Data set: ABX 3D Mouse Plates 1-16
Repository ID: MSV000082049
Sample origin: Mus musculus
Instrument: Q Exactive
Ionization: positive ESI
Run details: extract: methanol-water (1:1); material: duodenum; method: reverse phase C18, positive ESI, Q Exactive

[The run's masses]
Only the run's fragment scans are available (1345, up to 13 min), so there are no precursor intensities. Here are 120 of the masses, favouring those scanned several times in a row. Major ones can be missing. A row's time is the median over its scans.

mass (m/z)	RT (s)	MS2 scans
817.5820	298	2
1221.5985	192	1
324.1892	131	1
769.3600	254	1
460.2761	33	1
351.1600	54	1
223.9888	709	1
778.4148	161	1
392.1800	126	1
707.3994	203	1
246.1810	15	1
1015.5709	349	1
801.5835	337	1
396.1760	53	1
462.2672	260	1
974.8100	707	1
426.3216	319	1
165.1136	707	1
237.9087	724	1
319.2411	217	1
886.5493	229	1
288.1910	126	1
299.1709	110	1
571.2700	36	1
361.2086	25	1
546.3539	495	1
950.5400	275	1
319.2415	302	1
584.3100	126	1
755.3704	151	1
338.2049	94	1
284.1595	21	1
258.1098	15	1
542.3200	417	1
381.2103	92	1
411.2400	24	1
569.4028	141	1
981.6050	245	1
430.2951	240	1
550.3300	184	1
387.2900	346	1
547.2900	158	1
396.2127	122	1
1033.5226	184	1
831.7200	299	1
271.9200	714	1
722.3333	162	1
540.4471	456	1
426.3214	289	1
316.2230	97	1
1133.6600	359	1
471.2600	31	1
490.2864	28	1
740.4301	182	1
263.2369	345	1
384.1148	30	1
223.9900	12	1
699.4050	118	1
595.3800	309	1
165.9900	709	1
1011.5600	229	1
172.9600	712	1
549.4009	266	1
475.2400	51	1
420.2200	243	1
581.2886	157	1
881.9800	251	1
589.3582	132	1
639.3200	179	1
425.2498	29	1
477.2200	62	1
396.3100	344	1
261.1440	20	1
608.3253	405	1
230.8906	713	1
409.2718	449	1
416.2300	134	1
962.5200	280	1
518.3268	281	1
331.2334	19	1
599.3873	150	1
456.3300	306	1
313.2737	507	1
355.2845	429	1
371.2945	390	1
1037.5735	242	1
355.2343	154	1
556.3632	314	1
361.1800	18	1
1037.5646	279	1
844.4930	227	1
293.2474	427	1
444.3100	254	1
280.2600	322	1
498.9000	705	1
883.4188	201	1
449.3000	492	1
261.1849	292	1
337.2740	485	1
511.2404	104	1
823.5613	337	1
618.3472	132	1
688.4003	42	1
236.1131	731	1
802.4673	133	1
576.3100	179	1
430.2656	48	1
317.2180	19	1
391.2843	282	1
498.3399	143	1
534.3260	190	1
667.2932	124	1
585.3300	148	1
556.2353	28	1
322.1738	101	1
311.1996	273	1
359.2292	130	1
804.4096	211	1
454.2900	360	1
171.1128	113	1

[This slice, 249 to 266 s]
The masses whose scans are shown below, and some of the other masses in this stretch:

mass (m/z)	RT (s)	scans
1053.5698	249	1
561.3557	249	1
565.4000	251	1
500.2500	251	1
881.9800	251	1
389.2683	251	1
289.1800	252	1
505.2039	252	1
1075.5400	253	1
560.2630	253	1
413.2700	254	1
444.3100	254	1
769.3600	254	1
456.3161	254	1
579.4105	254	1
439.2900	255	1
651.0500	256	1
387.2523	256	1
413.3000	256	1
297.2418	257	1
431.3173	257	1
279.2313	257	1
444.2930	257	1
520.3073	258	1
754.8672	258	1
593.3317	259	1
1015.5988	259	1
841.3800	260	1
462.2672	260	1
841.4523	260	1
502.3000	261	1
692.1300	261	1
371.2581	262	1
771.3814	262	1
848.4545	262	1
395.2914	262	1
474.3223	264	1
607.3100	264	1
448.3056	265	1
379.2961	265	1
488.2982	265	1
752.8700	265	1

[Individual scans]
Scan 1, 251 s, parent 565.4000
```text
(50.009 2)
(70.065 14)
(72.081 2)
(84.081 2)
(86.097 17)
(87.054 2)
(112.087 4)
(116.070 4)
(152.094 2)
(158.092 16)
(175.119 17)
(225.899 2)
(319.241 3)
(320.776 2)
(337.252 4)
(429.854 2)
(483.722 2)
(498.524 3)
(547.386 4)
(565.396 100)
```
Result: Fragments with one fitting formula: 158.092 C6H12N3O2+, 116.070 C5H10NO2+, 112.087 C5H10N3+, 86.097 C5H12N+, 84.081 C5H10N+, 72.081 C4H10N+, 70.065 C4H8N+. Commonly read as 86.097 (leucine or isoleucine immonium), 70.065 (proline immonium), though other structures fit. No formula scored well. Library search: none.

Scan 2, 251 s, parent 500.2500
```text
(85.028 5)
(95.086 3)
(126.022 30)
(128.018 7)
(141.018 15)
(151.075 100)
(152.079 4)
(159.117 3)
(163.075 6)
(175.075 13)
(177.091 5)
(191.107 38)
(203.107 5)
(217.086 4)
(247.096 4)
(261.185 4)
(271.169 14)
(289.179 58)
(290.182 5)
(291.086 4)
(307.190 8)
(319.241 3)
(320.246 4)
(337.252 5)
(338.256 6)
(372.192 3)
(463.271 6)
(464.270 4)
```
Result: Ion C24H38NO10+, likely [M+NH4]+ of C24H34O10; structure open.
Annotated peaks: m/z 85.028 C4H5O2+ | m/z 141.018 C6H5O4+ | m/z 151.075 C9H11O2+ | m/z 163.075 C10H11O2+ | m/z 175.075 C11H11O2+ | m/z 177.091 C11H13O2+ | m/z 191.107 C12H15O2+ | m/z 203.107 C13H15O2+ | m/z 217.086 C13H13O3+ | m/z 247.096 C14H15O4+ | m/z 271.169 C18H23O2+ | m/z 289.179 C18H25O3+ | m/z 307.190 C18H27O4+

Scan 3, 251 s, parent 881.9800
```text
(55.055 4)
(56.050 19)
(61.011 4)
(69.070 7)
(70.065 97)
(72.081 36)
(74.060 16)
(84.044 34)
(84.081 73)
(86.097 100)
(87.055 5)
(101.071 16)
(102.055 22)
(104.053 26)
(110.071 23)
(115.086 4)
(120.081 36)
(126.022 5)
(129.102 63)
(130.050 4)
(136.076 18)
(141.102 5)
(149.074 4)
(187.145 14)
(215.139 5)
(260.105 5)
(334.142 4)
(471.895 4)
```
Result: Fragments with one fitting formula: 136.076 C8H10NO+, 120.081 C8H10N+, 110.071 C5H8N3+, 102.055 C4H8NO2+, 101.071 C4H9N2O+, 86.097 C5H12N+, 84.081 C5H10N+, 84.044 C4H6NO+, 74.060 C3H8NO+, 72.081 C4H10N+, 70.065 C4H8N+, 69.070 C5H9+, 56.050 C3H6N+. Commonly read as 136.076 (tyrosine immonium), 120.081 (phenylalanine immonium), 110.071 (histidine immonium), though other structures fit. No formula scored well. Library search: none.

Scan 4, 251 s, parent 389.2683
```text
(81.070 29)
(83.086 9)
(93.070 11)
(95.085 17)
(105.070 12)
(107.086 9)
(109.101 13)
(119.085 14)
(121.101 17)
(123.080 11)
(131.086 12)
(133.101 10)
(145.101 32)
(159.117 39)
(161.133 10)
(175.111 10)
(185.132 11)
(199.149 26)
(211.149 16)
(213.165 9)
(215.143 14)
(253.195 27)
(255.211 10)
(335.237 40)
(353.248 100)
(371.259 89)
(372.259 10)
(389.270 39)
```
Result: Ion C24H37O4+, likely [M+H-2H2O]+ of C24H40O6; structure open.
Candidates, with the chance of each: 11% 3beta,7alpha,12alpha-Trihydroxychol-5-en-24-oic Acid, CC(CCC(=O)O)C1CCC2C3C(O)C=C4CC(O)CCC4(C)C3CC(O)C12C as [M+H-H2O]+ | 5% CC(CCC(=O)O)C1CCC2C3C(O)C(O)C4CC(O)CCC4(C)C3CC(O)C12C as [M+H-2H2O]+ | 4% CC(CCC(=O)O)C1CCC2C3C(=O)C(O)C4CC(O)CCC4(C)C3CCC12C as [M+H-H2O]+ | 80% none of these
Annotated peaks: m/z 81.070 C6H9+ | m/z 83.086 C6H11+ | m/z 93.070 C7H9+ | m/z 95.085 C7H11+ | m/z 105.070 C8H9+ | m/z 107.086 C8H11+ | m/z 109.101 C8H13+ | m/z 119.085 C9H11+ | m/z 121.101 C9H13+ | m/z 123.080 C8H11O+ | m/z 131.086 C10H11+ | m/z 133.101 C10H13+ | m/z 145.101 C11H13+ | m/z 159.117 C12H15+ | m/z 161.133 C12H17+ | m/z 175.111 C12H15O+ | m/z 185.132 C14H17+ | m/z 199.149 C15H19+ | m/z 211.149 C16H19+ | m/z 213.165 C16H21+ | m/z 215.143 C15H19O+ | m/z 253.195 C19H25+ | m/z 255.211 C19H27+ | m/z 335.237 C24H31O+ | m/z 353.248 C24H33O2+ | m/z 371.259 C24H35O3+ | m/z 389.270 C24H37O4+ precursor

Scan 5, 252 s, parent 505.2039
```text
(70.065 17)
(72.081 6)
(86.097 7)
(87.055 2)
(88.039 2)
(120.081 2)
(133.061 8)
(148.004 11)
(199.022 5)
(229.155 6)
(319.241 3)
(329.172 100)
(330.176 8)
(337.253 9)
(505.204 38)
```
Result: Comes out with scan 2, and the two masses fit one molecule, C24H34O10, as [M+NH4]+ there and [M+Na]+ here. From this scan alone: Precursor loses C6H8O6 to 329.172. Fragments with one fitting formula: 86.097 C5H12N+, 72.081 C4H10N+, 70.065 C4H8N+. Commonly read as 70.065 (proline immonium), though other structures fit. No formula scored well. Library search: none.

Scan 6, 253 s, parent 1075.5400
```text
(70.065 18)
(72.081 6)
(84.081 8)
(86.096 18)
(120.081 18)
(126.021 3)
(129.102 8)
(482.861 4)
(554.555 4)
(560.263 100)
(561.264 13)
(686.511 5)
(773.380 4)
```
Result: Fragments with one fitting formula: 120.081 C8H10N+, 86.096 C5H12N+, 84.081 C5H10N+, 72.081 C4H10N+, 70.065 C4H8N+. Commonly read as 120.081 (phenylalanine immonium), 86.096 (leucine or isoleucine immonium), 70.065 (proline immonium), though other structures fit. No formula scored well. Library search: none.

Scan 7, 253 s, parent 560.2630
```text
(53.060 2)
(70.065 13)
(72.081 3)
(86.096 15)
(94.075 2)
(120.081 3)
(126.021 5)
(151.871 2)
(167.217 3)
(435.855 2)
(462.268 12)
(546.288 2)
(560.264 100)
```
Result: Fragments with one fitting formula: 120.081 C8H10N+, 86.096 C5H12N+, 72.081 C4H10N+, 70.065 C4H8N+. Commonly read as 120.081 (phenylalanine immonium), 86.096 (leucine or isoleucine immonium), 70.065 (proline immonium), though other structures fit. No formula scored well. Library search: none.

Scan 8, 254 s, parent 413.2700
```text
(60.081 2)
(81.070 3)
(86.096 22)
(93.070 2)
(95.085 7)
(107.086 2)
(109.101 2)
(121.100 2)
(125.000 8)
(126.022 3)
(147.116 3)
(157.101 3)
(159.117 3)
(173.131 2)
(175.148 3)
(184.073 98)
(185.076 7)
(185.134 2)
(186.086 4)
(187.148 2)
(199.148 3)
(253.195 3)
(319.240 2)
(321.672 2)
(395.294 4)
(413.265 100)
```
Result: Fragments with one fitting formula: 95.085 C7H11+, 86.096 C5H12N+. No formula scored well. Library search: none.

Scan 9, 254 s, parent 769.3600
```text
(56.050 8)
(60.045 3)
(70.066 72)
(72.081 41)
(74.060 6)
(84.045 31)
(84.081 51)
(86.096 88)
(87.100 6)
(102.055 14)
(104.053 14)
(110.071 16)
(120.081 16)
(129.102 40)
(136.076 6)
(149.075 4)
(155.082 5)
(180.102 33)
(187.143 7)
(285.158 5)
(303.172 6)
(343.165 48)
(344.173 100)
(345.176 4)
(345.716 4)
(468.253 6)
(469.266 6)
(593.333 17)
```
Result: Fragments with one fitting formula: 155.082 C7H11N2O2+, 136.076 C8H10NO+, 120.081 C8H10N+, 110.071 C5H8N3+, 102.055 C4H8NO2+, 86.096 C5H12N+, 84.081 C5H10N+, 84.045 C4H6NO+, 74.060 C3H8NO+, 72.081 C4H10N+, 70.066 C4H8N+, 56.050 C3H6N+. Commonly read as 120.081 (phenylalanine immonium), 110.071 (histidine immonium), 86.096 (leucine or isoleucine immonium), though other structures fit. No formula scored well. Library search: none.

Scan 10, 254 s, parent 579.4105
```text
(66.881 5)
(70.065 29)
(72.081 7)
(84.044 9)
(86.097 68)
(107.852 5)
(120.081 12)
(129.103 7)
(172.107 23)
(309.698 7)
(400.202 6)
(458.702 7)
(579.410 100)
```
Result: Tentative composition C31H55N4O6+.
Annotated peaks: m/z 70.065 C4H8N+ | m/z 72.081 C4H10N+ | m/z 84.044 C4H6NO+ | m/z 86.097 C5H12N+ | m/z 120.081 C8H10N+ | m/z 172.107 C7H14N3O2+ | m/z 579.410 C31H55N4O6+ precursor

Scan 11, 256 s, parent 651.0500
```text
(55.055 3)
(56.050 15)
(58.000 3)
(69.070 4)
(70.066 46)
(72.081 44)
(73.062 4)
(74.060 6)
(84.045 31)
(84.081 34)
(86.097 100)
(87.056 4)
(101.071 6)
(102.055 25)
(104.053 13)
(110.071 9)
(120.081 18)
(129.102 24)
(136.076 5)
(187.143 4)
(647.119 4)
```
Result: Fragments with one fitting formula: 120.081 C8H10N+, 110.071 C5H8N3+, 102.055 C4H8NO2+, 101.071 C4H9N2O+, 86.097 C5H12N+, 84.081 C5H10N+, 84.045 C4H6NO+, 74.060 C3H8NO+, 72.081 C4H10N+, 70.066 C4H8N+, 56.050 C3H6N+. Commonly read as 120.081 (phenylalanine immonium), 86.097 (leucine or isoleucine immonium), 84.081 (lysine or pipecolate immonium), though other structures fit. No formula scored well. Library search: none.

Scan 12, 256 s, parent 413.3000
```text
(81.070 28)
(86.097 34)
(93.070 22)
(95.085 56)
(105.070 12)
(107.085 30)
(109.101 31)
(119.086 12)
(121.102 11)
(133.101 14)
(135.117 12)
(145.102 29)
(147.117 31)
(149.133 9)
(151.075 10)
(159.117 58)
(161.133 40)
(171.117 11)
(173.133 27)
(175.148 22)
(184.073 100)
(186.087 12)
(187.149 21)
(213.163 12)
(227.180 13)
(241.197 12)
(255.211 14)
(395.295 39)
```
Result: Fragments with one fitting formula: 173.133 C13H17+, 171.117 C13H15+, 161.133 C12H17+, 159.117 C12H15+, 149.133 C11H17+, 147.117 C11H15+, 145.102 C11H13+, 135.117 C10H15+, 133.101 C10H13+, 121.102 C9H13+, 119.086 C9H11+, 109.101 C8H13+, 107.085 C8H11+, 105.070 C8H9+, 95.085 C7H11+, 93.070 C7H9+, 86.097 C5H12N+, 81.070 C6H9+. No formula scored well. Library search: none.

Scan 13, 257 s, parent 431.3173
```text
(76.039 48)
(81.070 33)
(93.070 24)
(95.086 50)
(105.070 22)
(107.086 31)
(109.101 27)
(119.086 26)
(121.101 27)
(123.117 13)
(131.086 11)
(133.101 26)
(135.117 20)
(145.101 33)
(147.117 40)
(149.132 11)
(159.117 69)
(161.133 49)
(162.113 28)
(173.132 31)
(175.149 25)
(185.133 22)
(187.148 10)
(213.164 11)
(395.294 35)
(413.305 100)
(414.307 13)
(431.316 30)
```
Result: Composition C27H43O4+; not identified further. A better scan would help confirm this.
Annotated peaks: m/z 81.070 C6H9+ | m/z 93.070 C7H9+ | m/z 95.086 C7H11+ | m/z 105.070 C8H9+ | m/z 107.086 C8H11+ | m/z 109.101 C8H13+ | m/z 119.086 C9H11+ | m/z 121.101 C9H13+ | m/z 123.117 C9H15+ | m/z 131.086 C10H11+ | m/z 133.101 C10H13+ | m/z 135.117 C10H15+ | m/z 145.101 C11H13+ | m/z 147.117 C11H15+ | m/z 149.132 C11H17+ | m/z 159.117 C12H15+ | m/z 161.133 C12H17+ | m/z 173.132 C13H17+ | m/z 175.149 C13H19+ | m/z 185.133 C14H17+ | m/z 187.148 C14H19+ | m/z 213.164 C16H21+ | m/z 395.294 C27H39O2+ | m/z 413.305 C27H41O3+ | m/z 431.316 C27H43O4+ precursor

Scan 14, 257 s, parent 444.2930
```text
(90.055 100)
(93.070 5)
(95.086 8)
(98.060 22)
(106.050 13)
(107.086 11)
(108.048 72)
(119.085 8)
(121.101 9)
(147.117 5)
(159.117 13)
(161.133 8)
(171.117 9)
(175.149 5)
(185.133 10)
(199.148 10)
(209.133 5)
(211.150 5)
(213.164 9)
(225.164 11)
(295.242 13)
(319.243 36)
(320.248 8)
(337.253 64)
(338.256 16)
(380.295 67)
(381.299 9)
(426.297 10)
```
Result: Fragments with one fitting formula: 171.117 C13H15+, 161.133 C12H17+, 159.117 C12H15+, 121.101 C9H13+, 119.085 C9H11+, 107.086 C8H11+, 106.050 C3H8NO3+, 98.060 C5H8NO+, 95.086 C7H11+, 90.055 C3H8NO2+. Candidate ion formulas, none certain: C27H42NO2S+, score 0.23. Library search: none.

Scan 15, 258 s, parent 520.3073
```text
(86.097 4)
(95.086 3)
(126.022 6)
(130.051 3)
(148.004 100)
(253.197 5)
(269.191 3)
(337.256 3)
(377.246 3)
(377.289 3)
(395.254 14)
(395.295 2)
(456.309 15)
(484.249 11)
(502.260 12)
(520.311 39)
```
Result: Ion C27H47NNaO5S+, likely [M+Na]+ of C27H47NO5S; structure open.
Candidates for C27H47NO5S [M+Na]+, with the chance of each: 8% CC1CCC2(C)C(C1)CC(O)C1C2CCC2(C)C(C(C)CCC(=O)NCCS(=O)(=O)O)CCC12 | 7% CC(CCC(=O)NCCS(=O)(=O)O)C1CCC2C1(C)CCC1C3(C)CCCCC3CC(O)C12C | 7% COC1CCC2(C)C(CCC3C2CCC2(C)C(C(C)CCC(=O)NCCS(=O)(=O)O)CCC32)C1 (in silico) | 4% CC(CCCC(=O)NCCS(=O)(=O)O)C1CCC2C3CCC4CC(O)CCC4(C)C3CCC12C (in silico) | 4% CC(CC(C)C1CCC2C3CCC4CC(O)CCC4(C)C3CCC12C)C(=O)NCCS(=O)(=O)O | 70% none of these
Annotated peaks: m/z 126.022 C2H8NO3S+ | m/z 253.197 C14H30NaS+ | m/z 456.309 C26H43NNaO4+ | m/z 520.311 C27H47NNaO5S+ precursor

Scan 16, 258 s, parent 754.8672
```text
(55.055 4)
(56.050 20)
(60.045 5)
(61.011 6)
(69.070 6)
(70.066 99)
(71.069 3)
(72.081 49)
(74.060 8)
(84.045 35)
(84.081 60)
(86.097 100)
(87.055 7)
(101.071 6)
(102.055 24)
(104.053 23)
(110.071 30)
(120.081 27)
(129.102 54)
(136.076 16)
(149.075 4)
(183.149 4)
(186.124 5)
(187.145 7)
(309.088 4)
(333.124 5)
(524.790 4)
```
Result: Fragments with one fitting formula: 136.076 C8H10NO+, 120.081 C8H10N+, 110.071 C5H8N3+, 102.055 C4H8NO2+, 101.071 C4H9N2O+, 87.055 C3H7N2O+, 86.097 C5H12N+, 84.081 C5H10N+, 84.045 C4H6NO+, 74.060 C3H8NO+, 72.081 C4H10N+, 70.066 C4H8N+, 69.070 C5H9+, 56.050 C3H6N+. Commonly read as 136.076 (tyrosine immonium), 120.081 (phenylalanine immonium), 110.071 (histidine immonium), though other structures fit. No formula scored well. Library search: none.

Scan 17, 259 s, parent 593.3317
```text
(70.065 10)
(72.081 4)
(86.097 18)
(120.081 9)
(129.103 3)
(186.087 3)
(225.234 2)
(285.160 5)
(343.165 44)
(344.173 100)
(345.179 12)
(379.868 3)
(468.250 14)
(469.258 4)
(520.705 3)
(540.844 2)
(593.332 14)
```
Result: Ion C33H45N4O6+, likely [M+H]+ of C33H44N4O6; structure open.
Candidates for C33H44N4O6 [M+H]+, with the chance of each: 16% CCC1=C(C)C(Cc2[nH]c(C=C3N=C(CC4NC(=O)C(C)C4CC)C(C)=C3CCC(=O)O)c(CCC(=O)O)c2C)NC1=O (in silico) | 84% none of these
Annotated peaks: m/z 70.065 C4H8N+ | m/z 72.081 C4H10N+ | m/z 86.097 C5H12N+ | m/z 120.081 C8H10N+ | m/z 285.160 C17H21N2O2+ | m/z 343.165 C19H23N2O4+ | m/z 344.173 C19H24N2O4+• | m/z 468.250 C26H34N3O5+ | m/z 593.332 C33H45N4O6+ precursor

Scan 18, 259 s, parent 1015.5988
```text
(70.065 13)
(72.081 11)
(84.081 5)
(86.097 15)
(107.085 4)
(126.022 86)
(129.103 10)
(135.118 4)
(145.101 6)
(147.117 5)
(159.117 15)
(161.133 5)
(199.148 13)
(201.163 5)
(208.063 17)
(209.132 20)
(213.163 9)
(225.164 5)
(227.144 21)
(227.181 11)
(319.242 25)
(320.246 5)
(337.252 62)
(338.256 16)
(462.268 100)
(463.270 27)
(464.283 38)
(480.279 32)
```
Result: Fragments with one fitting formula: 159.117 C12H15+, 145.101 C11H13+, 86.097 C5H12N+, 84.081 C5H10N+, 72.081 C4H10N+, 70.065 C4H8N+. Commonly read as 86.097 (leucine or isoleucine immonium), though other structures fit. No formula scored well. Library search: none.

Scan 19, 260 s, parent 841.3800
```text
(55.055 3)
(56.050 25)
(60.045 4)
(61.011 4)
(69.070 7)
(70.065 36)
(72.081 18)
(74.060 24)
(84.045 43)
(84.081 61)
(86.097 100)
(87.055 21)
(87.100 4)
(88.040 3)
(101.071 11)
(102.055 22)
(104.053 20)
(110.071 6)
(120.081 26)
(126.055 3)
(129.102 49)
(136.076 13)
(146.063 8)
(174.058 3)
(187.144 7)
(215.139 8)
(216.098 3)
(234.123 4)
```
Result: Fragments with one fitting formula: 136.076 C8H10NO+, 120.081 C8H10N+, 110.071 C5H8N3+, 102.055 C4H8NO2+, 101.071 C4H9N2O+, 87.055 C3H7N2O+, 86.097 C5H12N+, 84.081 C5H10N+, 84.045 C4H6NO+, 74.060 C3H8NO+, 72.081 C4H10N+, 70.065 C4H8N+, 69.070 C5H9+, 56.050 C3H6N+. Commonly read as 120.081 (phenylalanine immonium), 86.097 (leucine or isoleucine immonium), 84.081 (lysine or pipecolate immonium), though other structures fit. No formula scored well. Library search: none.

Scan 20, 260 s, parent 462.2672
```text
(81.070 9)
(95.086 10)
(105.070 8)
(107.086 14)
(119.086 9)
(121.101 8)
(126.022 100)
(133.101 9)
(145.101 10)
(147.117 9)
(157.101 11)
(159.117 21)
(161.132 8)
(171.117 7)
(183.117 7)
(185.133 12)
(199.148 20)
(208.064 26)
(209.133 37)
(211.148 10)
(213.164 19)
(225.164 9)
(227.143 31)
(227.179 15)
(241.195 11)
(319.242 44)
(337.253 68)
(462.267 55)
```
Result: Tentative composition C26H40NO4S+.
Annotated peaks: m/z 81.070 C6H9+ | m/z 95.086 C7H11+ | m/z 105.070 C8H9+ | m/z 107.086 C8H11+ | m/z 119.086 C9H11+ | m/z 121.101 C9H13+ | m/z 126.022 C2H8NO3S+ | m/z 133.101 C10H13+ | m/z 145.101 C11H13+ | m/z 147.117 C11H15+ | m/z 157.101 C12H13+ | m/z 159.117 C12H15+ | m/z 161.132 C12H17+ | m/z 171.117 C13H15+ | m/z 183.117 C14H15+ | m/z 185.133 C14H17+ | m/z 199.148 C15H19+ | m/z 208.064 C7H14NO4S+ | m/z 209.133 C16H17+ | m/z 211.148 C16H19+ | m/z 213.164 C16H21+ | m/z 225.164 C17H21+ | m/z 227.143 C16H19O+ | m/z 227.179 C17H23+ | m/z 241.195 C18H25+ | m/z 319.242 C24H31+ | m/z 337.253 C24H33O+ | m/z 462.267 C26H40NO4S+ precursor

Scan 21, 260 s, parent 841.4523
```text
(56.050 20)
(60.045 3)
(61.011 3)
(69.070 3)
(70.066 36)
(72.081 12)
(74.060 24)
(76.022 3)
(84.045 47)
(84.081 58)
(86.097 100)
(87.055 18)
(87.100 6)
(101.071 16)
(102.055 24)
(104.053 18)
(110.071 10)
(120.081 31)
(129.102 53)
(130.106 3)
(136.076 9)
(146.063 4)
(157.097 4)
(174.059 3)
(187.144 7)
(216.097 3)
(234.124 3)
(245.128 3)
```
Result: Fragments with one fitting formula: 136.076 C8H10NO+, 120.081 C8H10N+, 110.071 C5H8N3+, 102.055 C4H8NO2+, 101.071 C4H9N2O+, 87.055 C3H7N2O+, 86.097 C5H12N+, 84.081 C5H10N+, 84.045 C4H6NO+, 74.060 C3H8NO+, 72.081 C4H10N+, 70.066 C4H8N+, 56.050 C3H6N+. Commonly read as 120.081 (phenylalanine immonium), 86.097 (leucine or isoleucine immonium), 84.081 (lysine or pipecolate immonium), though other structures fit. No formula scored well. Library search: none.

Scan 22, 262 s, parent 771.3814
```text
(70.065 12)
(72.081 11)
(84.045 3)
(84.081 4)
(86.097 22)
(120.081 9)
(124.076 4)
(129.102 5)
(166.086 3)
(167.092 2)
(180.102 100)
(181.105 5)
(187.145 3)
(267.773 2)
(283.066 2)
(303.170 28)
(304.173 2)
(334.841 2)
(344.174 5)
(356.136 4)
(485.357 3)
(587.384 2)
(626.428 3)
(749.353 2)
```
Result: Fragments with one fitting formula: 120.081 C8H10N+, 86.097 C5H12N+, 72.081 C4H10N+, 70.065 C4H8N+. Commonly read as 86.097 (leucine or isoleucine immonium), though other structures fit. No formula scored well. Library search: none.

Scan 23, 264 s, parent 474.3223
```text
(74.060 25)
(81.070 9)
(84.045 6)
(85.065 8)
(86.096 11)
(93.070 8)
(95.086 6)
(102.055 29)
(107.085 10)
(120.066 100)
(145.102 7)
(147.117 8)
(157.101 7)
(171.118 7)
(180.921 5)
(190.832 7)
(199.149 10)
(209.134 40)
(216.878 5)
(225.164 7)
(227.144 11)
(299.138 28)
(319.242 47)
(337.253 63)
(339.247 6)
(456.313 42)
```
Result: Composition C28H44NO5+; not identified further.
Annotated peaks: m/z 74.060 C3H8NO+ | m/z 81.070 C6H9+ | m/z 84.045 C4H6NO+ | m/z 85.065 C5H9O+ | m/z 86.096 C5H12N+ | m/z 93.070 C7H9+ | m/z 95.086 C7H11+ | m/z 102.055 C4H8NO2+ | m/z 107.085 C8H11+ | m/z 120.066 C4H10NO3+ | m/z 145.102 C11H13+ | m/z 147.117 C11H15+ | m/z 157.101 C12H13+ | m/z 171.118 C13H15+ | m/z 199.149 C15H19+ | m/z 225.164 C17H21+ | m/z 227.144 C16H19O+ | m/z 337.253 C24H33O+

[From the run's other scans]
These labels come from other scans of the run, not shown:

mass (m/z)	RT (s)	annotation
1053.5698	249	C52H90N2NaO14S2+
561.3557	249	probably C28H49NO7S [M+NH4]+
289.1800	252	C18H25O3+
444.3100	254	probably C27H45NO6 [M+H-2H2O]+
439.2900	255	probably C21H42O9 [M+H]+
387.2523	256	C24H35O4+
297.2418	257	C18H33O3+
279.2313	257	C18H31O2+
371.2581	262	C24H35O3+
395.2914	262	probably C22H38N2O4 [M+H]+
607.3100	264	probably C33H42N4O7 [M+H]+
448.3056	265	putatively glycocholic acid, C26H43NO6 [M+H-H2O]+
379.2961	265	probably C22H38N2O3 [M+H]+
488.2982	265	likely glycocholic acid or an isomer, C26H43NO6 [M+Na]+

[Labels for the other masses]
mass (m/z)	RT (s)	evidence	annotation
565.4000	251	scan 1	unknown
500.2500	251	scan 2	probably C24H34O10 [M+NH4]+
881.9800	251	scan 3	unknown
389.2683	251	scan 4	probably C24H40O6 [M+H-2H2O]+
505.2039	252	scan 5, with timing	probably [M+Na]+ of the molecule that gives 500.2500 (C24H34O10)
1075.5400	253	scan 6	unknown
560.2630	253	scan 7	unknown
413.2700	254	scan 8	unknown
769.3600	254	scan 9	unknown
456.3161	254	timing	probably [M+NH4]+ of the molecule that gives 439.2900 (C21H42O9)
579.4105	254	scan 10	tentatively C31H55N4O6+
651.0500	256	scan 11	unknown
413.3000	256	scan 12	unknown
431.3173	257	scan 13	probably C27H43O4+
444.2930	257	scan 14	unknown
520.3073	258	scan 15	probably C27H47NO5S [M+Na]+
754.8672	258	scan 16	unknown
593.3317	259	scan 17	probably C33H44N4O6 [M+H]+
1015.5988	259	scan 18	unknown
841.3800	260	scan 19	unknown
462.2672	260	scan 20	tentatively C26H40NO4S+
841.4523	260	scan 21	unknown
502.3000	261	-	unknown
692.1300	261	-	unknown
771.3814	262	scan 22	unknown
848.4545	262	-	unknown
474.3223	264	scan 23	C28H44NO5+
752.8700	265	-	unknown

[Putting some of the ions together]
- At 251 s, 2 masses probably come from one molecule, C24H34O10: 500.2500 [M+NH4]+ and 505.2039 [M+Na]+.
- At 255 s, 2 masses probably come from one molecule, C21H42O9: 439.2900 [M+H]+ and 456.3161 [M+NH4]+.